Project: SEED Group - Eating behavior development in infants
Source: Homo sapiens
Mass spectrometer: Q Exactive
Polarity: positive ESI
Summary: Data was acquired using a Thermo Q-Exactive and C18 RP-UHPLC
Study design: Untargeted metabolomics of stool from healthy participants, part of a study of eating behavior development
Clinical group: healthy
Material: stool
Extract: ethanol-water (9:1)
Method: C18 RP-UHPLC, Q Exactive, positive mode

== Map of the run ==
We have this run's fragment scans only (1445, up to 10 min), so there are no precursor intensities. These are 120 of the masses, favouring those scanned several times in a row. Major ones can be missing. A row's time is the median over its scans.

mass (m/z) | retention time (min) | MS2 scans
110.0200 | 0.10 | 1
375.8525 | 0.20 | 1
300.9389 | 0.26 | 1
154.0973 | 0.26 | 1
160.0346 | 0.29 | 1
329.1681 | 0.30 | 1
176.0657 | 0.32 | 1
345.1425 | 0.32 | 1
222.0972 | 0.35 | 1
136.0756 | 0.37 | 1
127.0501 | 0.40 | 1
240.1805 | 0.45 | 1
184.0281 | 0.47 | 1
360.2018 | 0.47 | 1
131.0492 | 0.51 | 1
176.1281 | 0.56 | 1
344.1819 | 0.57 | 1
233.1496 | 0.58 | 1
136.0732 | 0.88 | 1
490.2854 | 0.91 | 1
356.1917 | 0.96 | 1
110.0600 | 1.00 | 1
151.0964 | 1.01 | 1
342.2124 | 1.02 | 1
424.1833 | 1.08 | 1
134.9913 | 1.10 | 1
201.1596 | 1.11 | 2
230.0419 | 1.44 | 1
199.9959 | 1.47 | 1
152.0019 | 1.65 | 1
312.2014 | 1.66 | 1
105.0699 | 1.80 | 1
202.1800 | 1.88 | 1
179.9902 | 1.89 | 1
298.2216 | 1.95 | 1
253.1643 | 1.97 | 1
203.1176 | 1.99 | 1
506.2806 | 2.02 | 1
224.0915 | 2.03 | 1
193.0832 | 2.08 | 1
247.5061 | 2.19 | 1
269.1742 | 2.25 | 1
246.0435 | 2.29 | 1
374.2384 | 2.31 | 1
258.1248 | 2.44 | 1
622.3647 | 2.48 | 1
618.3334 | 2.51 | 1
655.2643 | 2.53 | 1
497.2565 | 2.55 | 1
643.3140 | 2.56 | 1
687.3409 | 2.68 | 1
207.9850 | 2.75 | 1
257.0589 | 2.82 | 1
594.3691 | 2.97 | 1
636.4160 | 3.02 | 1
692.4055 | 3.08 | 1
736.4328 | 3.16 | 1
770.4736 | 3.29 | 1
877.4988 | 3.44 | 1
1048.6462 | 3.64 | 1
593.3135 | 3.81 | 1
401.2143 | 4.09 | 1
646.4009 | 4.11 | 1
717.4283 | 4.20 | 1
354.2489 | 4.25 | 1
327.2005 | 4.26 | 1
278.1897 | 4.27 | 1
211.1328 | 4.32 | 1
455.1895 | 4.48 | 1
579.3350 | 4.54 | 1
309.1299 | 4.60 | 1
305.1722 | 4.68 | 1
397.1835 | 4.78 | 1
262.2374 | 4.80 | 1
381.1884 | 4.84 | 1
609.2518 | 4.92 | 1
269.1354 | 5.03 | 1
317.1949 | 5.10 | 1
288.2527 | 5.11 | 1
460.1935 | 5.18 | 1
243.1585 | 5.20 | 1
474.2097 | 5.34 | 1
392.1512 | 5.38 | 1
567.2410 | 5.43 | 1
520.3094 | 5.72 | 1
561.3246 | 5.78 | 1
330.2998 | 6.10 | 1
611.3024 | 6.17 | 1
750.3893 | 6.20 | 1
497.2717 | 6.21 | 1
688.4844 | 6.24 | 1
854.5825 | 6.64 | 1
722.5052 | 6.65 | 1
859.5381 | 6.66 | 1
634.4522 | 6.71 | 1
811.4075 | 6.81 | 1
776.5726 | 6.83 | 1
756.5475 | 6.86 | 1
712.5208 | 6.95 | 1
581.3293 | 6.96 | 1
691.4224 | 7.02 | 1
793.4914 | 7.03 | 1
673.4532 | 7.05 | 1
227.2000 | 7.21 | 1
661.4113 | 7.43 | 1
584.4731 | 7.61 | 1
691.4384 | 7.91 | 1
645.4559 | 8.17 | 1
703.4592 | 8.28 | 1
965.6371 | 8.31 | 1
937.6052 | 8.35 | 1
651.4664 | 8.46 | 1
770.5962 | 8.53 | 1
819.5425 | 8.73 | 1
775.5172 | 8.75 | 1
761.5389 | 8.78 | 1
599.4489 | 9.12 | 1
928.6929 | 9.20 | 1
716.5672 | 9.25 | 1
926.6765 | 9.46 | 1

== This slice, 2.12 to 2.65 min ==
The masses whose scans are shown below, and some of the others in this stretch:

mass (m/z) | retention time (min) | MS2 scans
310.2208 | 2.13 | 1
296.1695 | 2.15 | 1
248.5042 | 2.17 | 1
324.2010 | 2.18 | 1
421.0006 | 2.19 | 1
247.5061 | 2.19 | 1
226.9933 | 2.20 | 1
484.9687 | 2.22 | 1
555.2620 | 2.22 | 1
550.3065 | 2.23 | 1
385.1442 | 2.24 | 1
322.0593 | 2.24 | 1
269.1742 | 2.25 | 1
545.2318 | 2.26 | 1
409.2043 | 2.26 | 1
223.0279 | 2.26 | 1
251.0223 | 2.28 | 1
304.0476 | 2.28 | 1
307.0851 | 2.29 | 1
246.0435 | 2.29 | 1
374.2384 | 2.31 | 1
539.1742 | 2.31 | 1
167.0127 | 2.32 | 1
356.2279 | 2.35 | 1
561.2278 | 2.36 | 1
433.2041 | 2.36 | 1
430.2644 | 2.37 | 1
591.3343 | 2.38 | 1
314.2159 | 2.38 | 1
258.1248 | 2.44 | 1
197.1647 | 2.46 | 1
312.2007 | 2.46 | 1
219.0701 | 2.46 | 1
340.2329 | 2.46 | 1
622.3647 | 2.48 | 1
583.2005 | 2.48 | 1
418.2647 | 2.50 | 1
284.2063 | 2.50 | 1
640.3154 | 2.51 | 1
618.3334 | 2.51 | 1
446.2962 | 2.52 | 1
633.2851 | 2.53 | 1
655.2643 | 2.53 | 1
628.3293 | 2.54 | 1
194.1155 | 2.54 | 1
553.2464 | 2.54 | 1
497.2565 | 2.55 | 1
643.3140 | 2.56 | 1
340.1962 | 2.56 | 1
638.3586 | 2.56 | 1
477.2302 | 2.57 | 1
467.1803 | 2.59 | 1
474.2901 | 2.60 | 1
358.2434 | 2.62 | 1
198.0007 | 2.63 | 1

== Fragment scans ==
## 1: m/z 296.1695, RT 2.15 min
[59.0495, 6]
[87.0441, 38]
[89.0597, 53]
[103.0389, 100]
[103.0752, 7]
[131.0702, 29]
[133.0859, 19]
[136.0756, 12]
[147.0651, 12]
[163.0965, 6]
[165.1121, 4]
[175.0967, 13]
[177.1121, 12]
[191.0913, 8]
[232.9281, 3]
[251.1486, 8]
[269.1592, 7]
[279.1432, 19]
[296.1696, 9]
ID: Tentatively 1,4,7,10,13,16-hexaoxacyclooctadecan-2-one, O=C1COCCOCCOCCOCCOCCO1 (C12H22O7, [M+NH4]+). Confidence 0.66.
Ranked candidates for C12H22O7 [M+NH4]+:
- 1,4,7,10,13,16-hexaoxacyclooctadecan-2-one, O=C1COCCOCCOCCOCCOCCO1: 0.66
- none of these: 0.34
Peak assignments:
- 59.0495 C3H7O+
- 87.0441 C4H7O2+
- 89.0597 C4H9O2+
- 103.0389 C4H7O3+
- 103.0752 C5H11O2+
- 131.0702 C6H11O3+
- 147.0651 C6H11O4+
- 163.0965 C7H15O4+
- 175.0967 C8H15O4+
- 177.1121 C8H17O4+
- 191.0913 C8H15O5+
- 251.1486 C11H23O6+
- 269.1592 C11H25O7+
- 279.1432 C12H23O7+
- 296.1696 precursor

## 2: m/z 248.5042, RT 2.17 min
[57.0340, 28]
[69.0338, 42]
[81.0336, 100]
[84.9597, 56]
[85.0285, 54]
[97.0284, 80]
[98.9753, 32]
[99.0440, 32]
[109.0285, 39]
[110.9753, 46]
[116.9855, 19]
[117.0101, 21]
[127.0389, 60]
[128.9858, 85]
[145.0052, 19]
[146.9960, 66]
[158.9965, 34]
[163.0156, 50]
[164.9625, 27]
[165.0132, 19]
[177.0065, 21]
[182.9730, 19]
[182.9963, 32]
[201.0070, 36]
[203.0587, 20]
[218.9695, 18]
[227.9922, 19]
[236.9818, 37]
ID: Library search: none. No formula scored well.

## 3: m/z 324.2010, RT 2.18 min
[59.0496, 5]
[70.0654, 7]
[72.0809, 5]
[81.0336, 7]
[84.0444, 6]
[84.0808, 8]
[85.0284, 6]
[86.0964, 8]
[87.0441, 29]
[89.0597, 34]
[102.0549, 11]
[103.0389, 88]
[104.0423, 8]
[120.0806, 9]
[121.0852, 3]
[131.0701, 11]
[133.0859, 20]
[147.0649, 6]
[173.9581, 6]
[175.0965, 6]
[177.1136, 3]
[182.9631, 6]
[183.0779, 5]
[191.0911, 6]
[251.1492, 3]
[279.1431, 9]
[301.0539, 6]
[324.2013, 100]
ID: Ion formula probably C14H30NO7+. Another ion of the same compound would help confirm this. Confidence 0.83.
Peak assignments:
- 59.0496 C3H7O+
- 70.0654 C4H8N+
- 72.0809 C4H10N+
- 81.0336 C5H5O+
- 84.0444 C4H6NO+
- 84.0808 C5H10N+
- 85.0284 C4H5O2+
- 86.0964 C5H12N+
- 87.0441 C4H7O2+
- 89.0597 C4H9O2+
- 102.0549 C4H8NO2+
- 103.0389 C4H7O3+
- 120.0806 C8H10N+
- 131.0701 C6H11O3+
- 147.0649 C6H11O4+
- 175.0965 C8H15O4+
- 191.0911 C8H15O5+
- 279.1431 C12H23O7+
- 324.2013 precursor

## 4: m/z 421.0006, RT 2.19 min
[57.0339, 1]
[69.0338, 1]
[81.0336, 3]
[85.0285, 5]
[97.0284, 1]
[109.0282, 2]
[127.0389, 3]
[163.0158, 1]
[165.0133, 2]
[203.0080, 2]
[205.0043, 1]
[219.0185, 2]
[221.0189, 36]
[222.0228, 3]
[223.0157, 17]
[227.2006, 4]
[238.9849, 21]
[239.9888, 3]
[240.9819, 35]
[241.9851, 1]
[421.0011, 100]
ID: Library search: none. No formula scored well. Low-mass fragments fit 127.0389 C6H7O3+, 85.0285 C4H5O2+, 81.0336 C5H5O+.

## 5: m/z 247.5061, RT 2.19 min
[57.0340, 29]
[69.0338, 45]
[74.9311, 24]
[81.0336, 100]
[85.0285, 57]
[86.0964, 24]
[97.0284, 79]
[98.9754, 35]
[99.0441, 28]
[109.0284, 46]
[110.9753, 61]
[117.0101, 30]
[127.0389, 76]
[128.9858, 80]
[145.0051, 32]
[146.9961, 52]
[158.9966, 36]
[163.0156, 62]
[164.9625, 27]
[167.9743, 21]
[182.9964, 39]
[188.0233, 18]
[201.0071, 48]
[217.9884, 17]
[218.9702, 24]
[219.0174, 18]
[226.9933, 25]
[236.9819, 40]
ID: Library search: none. No formula scored well.

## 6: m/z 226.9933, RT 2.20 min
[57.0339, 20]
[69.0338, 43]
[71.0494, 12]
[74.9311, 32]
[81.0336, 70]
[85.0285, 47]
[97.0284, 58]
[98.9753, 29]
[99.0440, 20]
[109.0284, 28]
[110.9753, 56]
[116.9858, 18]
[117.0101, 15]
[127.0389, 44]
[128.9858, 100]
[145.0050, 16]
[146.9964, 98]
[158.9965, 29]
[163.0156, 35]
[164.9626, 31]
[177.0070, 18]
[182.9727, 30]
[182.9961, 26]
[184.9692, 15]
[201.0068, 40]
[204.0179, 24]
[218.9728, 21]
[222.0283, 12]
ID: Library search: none. No formula scored well. Low-mass fragments fit 85.0285 C4H5O2+.

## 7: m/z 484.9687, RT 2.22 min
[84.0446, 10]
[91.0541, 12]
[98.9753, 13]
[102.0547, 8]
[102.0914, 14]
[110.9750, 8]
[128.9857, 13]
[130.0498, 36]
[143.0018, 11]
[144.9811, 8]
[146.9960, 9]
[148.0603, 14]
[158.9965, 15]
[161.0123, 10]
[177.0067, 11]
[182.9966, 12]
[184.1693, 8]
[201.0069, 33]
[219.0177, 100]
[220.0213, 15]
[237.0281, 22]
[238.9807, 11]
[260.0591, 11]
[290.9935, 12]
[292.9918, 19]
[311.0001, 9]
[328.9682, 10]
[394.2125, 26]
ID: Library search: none. No formula scored well. Low-mass fragments fit 130.0498 C5H8NO3+, 102.0914 C5H12NO+, 102.0547 C4H8NO2+, 91.0541 C7H7+, 84.0446 C4H6NO+.

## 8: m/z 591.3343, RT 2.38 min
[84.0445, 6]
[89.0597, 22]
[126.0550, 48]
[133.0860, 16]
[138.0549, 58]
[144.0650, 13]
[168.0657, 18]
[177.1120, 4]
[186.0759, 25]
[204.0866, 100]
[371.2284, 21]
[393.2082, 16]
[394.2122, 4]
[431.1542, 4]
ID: C24H51N2O14+; most likely C24H47NO14 as [M+NH4]+. No structure assigned. Confidence 0.91. Likely class: Organooxygen compounds.
Ranked candidates for C24H47NO14 [M+NH4]+:
- CC(=O)NC1C(OCCOCCOCCOCCOCCOCCOCCOCCO)OC(CO)C(O)C1O (in silico): 0.16
- none of these: 0.84
Peak assignments:
- 84.0445 C4H6NO+
- 89.0597 C4H9O2+
- 126.0550 C6H8NO2+
- 138.0549 C7H8NO2+
- 144.0650 C6H10NO3+
- 168.0657 C8H10NO3+
- 186.0759 C8H12NO4+
- 204.0866 C8H14NO5+
- 371.2284 C16H35O9+

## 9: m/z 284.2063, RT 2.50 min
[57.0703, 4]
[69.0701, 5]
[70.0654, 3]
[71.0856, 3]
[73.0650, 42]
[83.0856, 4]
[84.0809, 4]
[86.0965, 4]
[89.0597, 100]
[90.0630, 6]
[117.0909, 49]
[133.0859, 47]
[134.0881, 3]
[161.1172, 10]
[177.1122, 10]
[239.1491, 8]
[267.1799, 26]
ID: Tentatively 3,6,9,12,15-Pentaoxaheptadecan-1-ol, CCOCCOCCOCCOCCOCCO (C12H26O6, [M+NH4]+). Confidence 0.61. Likely class: Organooxygen compounds.
Ranked candidates for C12H26O6 [M+NH4]+:
- 3,6,9,12,15-Pentaoxaheptadecan-1-ol, CCOCCOCCOCCOCCOCCO: 0.61
- none of these: 0.39
Peak assignments:
- 69.0701 C5H9+
- 73.0650 C4H9O+
- 89.0597 C4H9O2+
- 117.0909 C6H13O2+
- 239.1491 C10H23O6+
- 267.1799 C12H27O6+

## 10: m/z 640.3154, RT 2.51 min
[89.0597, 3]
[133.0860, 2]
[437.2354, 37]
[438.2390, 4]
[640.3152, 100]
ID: C26H51NNaO15+; most likely C26H51NO15 as [M+Na]+. No structure assigned. Another ion of the same compound would help confirm this. Confidence 0.83.
Peak assignments:
- 89.0597 C4H9O2+
- 437.2354 C18H38NaO10+
- 640.3152 precursor

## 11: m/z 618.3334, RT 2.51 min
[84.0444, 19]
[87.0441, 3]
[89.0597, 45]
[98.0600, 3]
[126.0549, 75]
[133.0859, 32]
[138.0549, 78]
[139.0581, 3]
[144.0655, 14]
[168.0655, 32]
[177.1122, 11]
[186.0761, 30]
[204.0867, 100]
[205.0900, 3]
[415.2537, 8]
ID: Appears at about the same time as scan 10, and together they fit one molecule, C26H51NO15, as [M+Na]+ there and [M+H]+ here. That would make the ion C26H52NO15+.
Ranked candidates for C26H51NO15 [M+H]+:
- CC(=O)NC1C(OCCOCCOCCOCCOCCOCCOCCOCCOCCO)OC(CO)C(O)C1O (in silico): 0.19
- none of these: 0.81
Peak assignments:
- 84.0444 C4H6NO+
- 89.0597 C4H9O2+
- 126.0549 C6H8NO2+
- 138.0549 C7H8NO2+
- 144.0655 C6H10NO3+
- 168.0655 C8H10NO3+
- 177.1122 C8H17O4+
- 186.0761 C8H12NO4+
- 204.0867 C8H14NO5+
- 415.2537 C18H39O10+

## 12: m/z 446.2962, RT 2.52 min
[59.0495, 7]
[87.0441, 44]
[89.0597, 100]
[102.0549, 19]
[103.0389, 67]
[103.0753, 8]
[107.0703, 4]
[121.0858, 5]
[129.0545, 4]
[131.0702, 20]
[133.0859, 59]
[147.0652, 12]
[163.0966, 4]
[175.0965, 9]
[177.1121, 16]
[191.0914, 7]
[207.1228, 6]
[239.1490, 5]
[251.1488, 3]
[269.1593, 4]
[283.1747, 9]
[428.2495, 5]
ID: C19H44NO10+; most likely C19H40O10 as [M+NH4]+. No structure assigned. Confidence 0.81. Likely class: Organooxygen compounds.
Peak assignments:
- 59.0495 C3H7O+
- 87.0441 C4H7O2+
- 89.0597 C4H9O2+
- 103.0389 C4H7O3+
- 103.0753 C5H11O2+
- 121.0858 C5H13O3+
- 131.0702 C6H11O3+
- 147.0652 C6H11O4+
- 163.0966 C7H15O4+
- 175.0965 C8H15O4+
- 177.1121 C8H17O4+
- 191.0914 C8H15O5+
- 207.1228 C9H19O5+
- 239.1490 C10H23O6+
- 283.1747 C12H27O7+

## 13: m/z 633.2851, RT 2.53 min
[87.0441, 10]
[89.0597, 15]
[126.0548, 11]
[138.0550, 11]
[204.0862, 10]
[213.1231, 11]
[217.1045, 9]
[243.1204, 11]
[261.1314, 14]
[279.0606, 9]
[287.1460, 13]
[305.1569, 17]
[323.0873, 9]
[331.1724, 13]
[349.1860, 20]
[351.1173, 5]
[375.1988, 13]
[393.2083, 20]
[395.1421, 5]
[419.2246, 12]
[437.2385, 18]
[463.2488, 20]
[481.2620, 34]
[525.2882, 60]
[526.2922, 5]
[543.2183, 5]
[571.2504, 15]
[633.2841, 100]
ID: Ion formula probably C27H42N6NaO10+. Another ion of the same compound would help confirm this. Confidence 0.78.
Peak assignments:
- 87.0441 C4H7O2+
- 89.0597 C4H9O2+
- 126.0548 C6H8NO2+
- 138.0550 C7H8NO2+
- 213.1231 C10H17N2O3+
- 463.2488 C16H36N6NaO8+
- 633.2841 precursor

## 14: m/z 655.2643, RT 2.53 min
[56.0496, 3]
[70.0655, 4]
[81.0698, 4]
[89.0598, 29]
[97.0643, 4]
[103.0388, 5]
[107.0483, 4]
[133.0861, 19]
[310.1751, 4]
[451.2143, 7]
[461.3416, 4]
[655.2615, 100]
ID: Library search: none. No formula scored well. Low-mass fragments fit 103.0388 C4H7O3+, 89.0598 C4H9O2+, 81.0698 C6H9+, 70.0655 C4H8N+, 56.0496 C3H6N+. Commonly read as 89.0598 (polyethylene glycol unit), though other structures fit.

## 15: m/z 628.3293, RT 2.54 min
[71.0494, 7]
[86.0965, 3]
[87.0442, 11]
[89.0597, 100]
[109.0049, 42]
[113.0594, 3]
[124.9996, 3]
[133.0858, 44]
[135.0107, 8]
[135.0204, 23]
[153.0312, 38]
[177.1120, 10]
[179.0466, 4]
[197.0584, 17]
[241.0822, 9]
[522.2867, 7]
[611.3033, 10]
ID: C27H46N7O10+; most likely C27H45N7O10 as [M+H]+. No structure assigned. This scan alone may not settle the call. Confidence 0.83.
Peak assignments:
- 71.0494 C4H7O+
- 87.0442 C4H7O2+
- 89.0597 C4H9O2+
- 177.1120 C8H17O4+
- 197.0584 C11H7N3O+•
- 241.0822 C10H13N2O5+
- 522.2867 C20H40N7O9+
- 611.3033 C27H43N6O10+

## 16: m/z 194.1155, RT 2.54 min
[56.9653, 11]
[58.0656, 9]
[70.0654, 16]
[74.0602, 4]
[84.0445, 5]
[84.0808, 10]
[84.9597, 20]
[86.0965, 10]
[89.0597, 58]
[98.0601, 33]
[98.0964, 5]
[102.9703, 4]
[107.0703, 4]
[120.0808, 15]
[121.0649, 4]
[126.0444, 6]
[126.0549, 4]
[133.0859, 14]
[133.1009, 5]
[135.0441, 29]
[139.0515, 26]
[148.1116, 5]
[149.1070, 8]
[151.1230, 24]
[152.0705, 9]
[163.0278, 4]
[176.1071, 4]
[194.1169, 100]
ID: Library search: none. No formula scored well. Low-mass fragments fit 152.0705 C8H10NO2+, 149.1070 C9H13N2+, 148.1116 C10H14N+, 126.0549 C6H8NO2+, 120.0808 C8H10N+, 107.0703 C4H11O3+, 98.0964 C6H12N+, 98.0601 C5H8NO+, 89.0597 C4H9O2+, 86.0965 C5H12N+, 84.0808 C5H10N+, 84.0445 C4H6NO+, 74.0602 C3H8NO+, 70.0654 C4H8N+, 58.0656 C3H8N+. Commonly read as 120.0808 (phenylalanine immonium), 89.0597 (polyethylene glycol unit), 86.0965 (leucine or isoleucine immonium), though other structures fit.

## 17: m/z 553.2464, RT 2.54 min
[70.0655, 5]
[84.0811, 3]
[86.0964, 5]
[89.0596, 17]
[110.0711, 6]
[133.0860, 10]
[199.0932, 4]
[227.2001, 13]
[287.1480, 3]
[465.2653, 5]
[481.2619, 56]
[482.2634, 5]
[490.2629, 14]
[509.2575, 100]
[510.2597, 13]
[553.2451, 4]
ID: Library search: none. No formula scored well. Mass differences fit CO2 to 509.2575. Low-mass fragments fit 110.0711 C5H8N3+, 89.0596 C4H9O2+, 86.0964 C5H12N+. Commonly read as 89.0596 (polyethylene glycol unit), though other structures fit.

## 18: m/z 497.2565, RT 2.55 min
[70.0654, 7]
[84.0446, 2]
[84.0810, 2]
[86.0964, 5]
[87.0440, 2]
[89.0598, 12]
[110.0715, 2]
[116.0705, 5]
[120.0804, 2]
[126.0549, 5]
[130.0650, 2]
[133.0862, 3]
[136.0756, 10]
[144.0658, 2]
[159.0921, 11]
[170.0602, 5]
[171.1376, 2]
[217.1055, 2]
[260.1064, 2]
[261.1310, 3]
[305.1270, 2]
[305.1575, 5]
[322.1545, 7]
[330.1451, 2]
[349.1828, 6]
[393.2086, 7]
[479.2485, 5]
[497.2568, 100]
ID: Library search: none. No formula scored well. Low-mass fragments fit 159.0921 C10H11N2+, 144.0658 C6H10NO3+, 136.0756 C8H10NO+, 130.0650 C9H8N+, 126.0549 C6H8NO2+, 120.0804 C8H10N+, 116.0705 C5H10NO2+, 110.0715 C5H8N3+, 89.0598 C4H9O2+, 87.0440 C4H7O2+, 86.0964 C5H12N+, 84.0810 C5H10N+, 84.0446 C4H6NO+, 70.0654 C4H8N+. Commonly read as 159.0921 (tryptophan immonium), 136.0756 (tyrosine immonium), 130.0650 (indole methylene), though other structures fit.

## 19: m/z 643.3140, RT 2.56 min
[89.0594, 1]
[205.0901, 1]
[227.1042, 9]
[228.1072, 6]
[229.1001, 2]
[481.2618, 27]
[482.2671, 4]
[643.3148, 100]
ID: Ion formula probably C26H52NaO16+. Confidence 0.50.
Ranked candidates for C26H52O16 [M+Na]+:
- OCCOCCOCCOCCOCCOCCOCCOCCOCCOCCOC1OC(CO)C(O)C(O)C1O (in silico): 0.14
- none of these: 0.86
Peak assignments:
- 89.0594 C4H9O2+
- 481.2618 C20H42NaO11+
- 643.3148 precursor

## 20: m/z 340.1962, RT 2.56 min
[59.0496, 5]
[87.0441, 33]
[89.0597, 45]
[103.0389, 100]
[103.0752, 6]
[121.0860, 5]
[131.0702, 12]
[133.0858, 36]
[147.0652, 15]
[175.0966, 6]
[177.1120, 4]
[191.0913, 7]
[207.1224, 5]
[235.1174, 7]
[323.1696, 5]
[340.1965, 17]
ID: Tentatively 1,4,7,10,13,16,19-heptaoxacyclohenicosan-2-one, O=C1COCCOCCOCCOCCOCCOCCO1 (C14H26O8, [M+NH4]+). Confidence 0.64.
Ranked candidates for C14H26O8 [M+NH4]+:
- 1,4,7,10,13,16,19-heptaoxacyclohenicosan-2-one, O=C1COCCOCCOCCOCCOCCOCCO1: 0.64
- none of these: 0.36
Peak assignments:
- 59.0496 C3H7O+
- 87.0441 C4H7O2+
- 89.0597 C4H9O2+
- 103.0389 C4H7O3+
- 103.0752 C5H11O2+
- 121.0860 C5H13O3+
- 131.0702 C6H11O3+
- 147.0652 C6H11O4+
- 175.0966 C8H15O4+
- 177.1120 C8H17O4+
- 191.0913 C8H15O5+
- 207.1224 C9H19O5+
- 235.1174 C10H19O6+
- 323.1696 C14H27O8+
- 340.1965 precursor

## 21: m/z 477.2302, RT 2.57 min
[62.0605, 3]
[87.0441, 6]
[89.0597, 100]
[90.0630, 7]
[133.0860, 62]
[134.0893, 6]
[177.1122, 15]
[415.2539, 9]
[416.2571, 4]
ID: Ion formula probably C21H34N4NaO7+. Another ion of the same compound would help confirm this. Confidence 0.54.
Peak assignments:
- 87.0441 C4H7O2+
- 89.0597 C4H9O2+
- 177.1122 C8H17O4+

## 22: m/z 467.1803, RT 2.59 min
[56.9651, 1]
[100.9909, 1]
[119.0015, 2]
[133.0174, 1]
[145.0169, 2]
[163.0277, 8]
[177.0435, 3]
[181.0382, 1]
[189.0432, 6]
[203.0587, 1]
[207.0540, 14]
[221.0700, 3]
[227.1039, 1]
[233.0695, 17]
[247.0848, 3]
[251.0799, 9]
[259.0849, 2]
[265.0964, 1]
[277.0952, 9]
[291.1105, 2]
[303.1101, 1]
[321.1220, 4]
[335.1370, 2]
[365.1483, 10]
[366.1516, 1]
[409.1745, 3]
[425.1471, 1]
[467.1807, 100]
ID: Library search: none. No formula scored well. Mass differences fit C6H10O4 to 321.1220.

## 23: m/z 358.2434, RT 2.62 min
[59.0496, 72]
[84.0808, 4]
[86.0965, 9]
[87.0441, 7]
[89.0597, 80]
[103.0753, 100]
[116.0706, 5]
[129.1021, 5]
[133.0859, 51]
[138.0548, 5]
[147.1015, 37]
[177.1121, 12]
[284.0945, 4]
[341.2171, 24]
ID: Likely COCCOCCOCCOCCOCCOCCOCCO (C15H32O8, [M+NH4]+). Confidence 0.78. Likely class: Organooxygen compounds.
Ranked candidates for C15H32O8 [M+NH4]+:
- COCCOCCOCCOCCOCCOCCOCCO: 0.78
- none of these: 0.22
Peak assignments:
- 59.0496 C3H7O+
- 87.0441 C4H7O2+
- 89.0597 C4H9O2+
- 103.0753 C5H11O2+ from *CCOCCOC
- 147.1015 C7H15O3+ from *CCOCCOCCOC
- 177.1121 C8H17O4+
- 341.2171 C15H33O8+

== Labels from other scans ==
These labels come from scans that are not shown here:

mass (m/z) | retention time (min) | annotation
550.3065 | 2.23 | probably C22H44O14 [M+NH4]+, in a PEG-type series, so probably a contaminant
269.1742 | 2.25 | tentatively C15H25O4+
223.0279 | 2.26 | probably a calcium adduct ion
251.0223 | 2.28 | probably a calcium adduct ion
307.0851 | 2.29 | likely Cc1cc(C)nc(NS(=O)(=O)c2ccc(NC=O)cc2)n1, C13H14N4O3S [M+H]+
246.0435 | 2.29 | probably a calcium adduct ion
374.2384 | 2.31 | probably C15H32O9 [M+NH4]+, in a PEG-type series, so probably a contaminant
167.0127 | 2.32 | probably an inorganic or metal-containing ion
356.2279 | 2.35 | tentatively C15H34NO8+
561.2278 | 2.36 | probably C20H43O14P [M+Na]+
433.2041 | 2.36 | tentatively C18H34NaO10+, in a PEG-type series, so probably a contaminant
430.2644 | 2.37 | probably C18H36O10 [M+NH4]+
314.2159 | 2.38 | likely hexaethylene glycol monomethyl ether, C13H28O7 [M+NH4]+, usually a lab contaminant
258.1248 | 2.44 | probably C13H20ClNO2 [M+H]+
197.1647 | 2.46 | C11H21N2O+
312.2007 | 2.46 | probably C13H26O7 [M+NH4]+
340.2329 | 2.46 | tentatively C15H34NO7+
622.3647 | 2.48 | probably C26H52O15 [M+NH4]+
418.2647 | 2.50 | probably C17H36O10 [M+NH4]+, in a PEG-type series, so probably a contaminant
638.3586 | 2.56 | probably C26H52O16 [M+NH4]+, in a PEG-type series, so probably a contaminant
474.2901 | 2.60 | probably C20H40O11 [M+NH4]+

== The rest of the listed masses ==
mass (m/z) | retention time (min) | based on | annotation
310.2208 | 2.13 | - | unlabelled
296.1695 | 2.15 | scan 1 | tentatively 1,4,7,10,13,16-hexaoxacyclooctadecan-2-one, C12H22O7 [M+NH4]+, usually a lab contaminant
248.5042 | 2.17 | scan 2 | unlabelled
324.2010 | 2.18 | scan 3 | tentatively C14H30NO7+
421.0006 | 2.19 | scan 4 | unlabelled
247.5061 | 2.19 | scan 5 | unlabelled
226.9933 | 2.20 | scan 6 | unlabelled
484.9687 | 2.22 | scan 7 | unlabelled
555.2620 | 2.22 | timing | probably [M+Na]+ of the molecule that gives 550.3065 (C22H44O14), in a PEG-type series, so probably a contaminant
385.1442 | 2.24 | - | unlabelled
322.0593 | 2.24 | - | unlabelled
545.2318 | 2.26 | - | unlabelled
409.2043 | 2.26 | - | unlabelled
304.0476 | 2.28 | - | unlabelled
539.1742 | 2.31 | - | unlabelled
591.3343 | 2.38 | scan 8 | probably C24H47NO14 [M+NH4]+
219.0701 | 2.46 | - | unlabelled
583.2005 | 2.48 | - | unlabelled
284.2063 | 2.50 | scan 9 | tentatively 3,6,9,12,15-Pentaoxaheptadecan-1-ol, C12H26O6 [M+NH4]+, usually a lab contaminant
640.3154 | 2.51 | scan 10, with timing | probably [M+Na]+ of the molecule that gives 618.3334 (C26H51NO15)
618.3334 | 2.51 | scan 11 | probably C26H51NO15 [M+H]+
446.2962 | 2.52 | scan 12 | probably C19H40O10 [M+NH4]+
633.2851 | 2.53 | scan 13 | tentatively C27H42N6NaO10+
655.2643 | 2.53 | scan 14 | unlabelled
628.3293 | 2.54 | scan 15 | probably C27H45N7O10 [M+H]+
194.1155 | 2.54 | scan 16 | unlabelled
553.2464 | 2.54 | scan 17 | unlabelled
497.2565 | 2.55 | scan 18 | unlabelled
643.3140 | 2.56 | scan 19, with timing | probably [M+Na]+ of the molecule that gives 638.3586 (C26H52O16), in a PEG-type series, so probably a contaminant
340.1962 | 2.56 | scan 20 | tentatively 1,4,7,10,13,16,19-heptaoxacyclohenicosan-2-one, C14H26O8 [M+NH4]+, usually a lab contaminant
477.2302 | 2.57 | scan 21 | tentatively C21H34N4NaO7+
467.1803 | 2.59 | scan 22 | unlabelled
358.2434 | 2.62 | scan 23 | likely COCCOCCOCCOCCOCCOCCOCCO, C15H32O8 [M+NH4]+, usually a lab contaminant
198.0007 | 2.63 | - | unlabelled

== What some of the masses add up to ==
- At 2.23 min, 2 masses probably come from one molecule, C22H44O14, in a PEG-type series, so probably a contaminant: 550.3065 [M+NH4]+ and 555.2620 [M+Na]+.
- At 2.51 min, 2 masses probably come from one molecule, C26H51NO15: 618.3334 [M+H]+ and 640.3154 [M+Na]+.
- At 2.56 min, 2 masses probably come from one molecule, C26H52O16, in a PEG-type series, so probably a contaminant: 638.3586 [M+NH4]+ and 643.3140 [M+Na]+.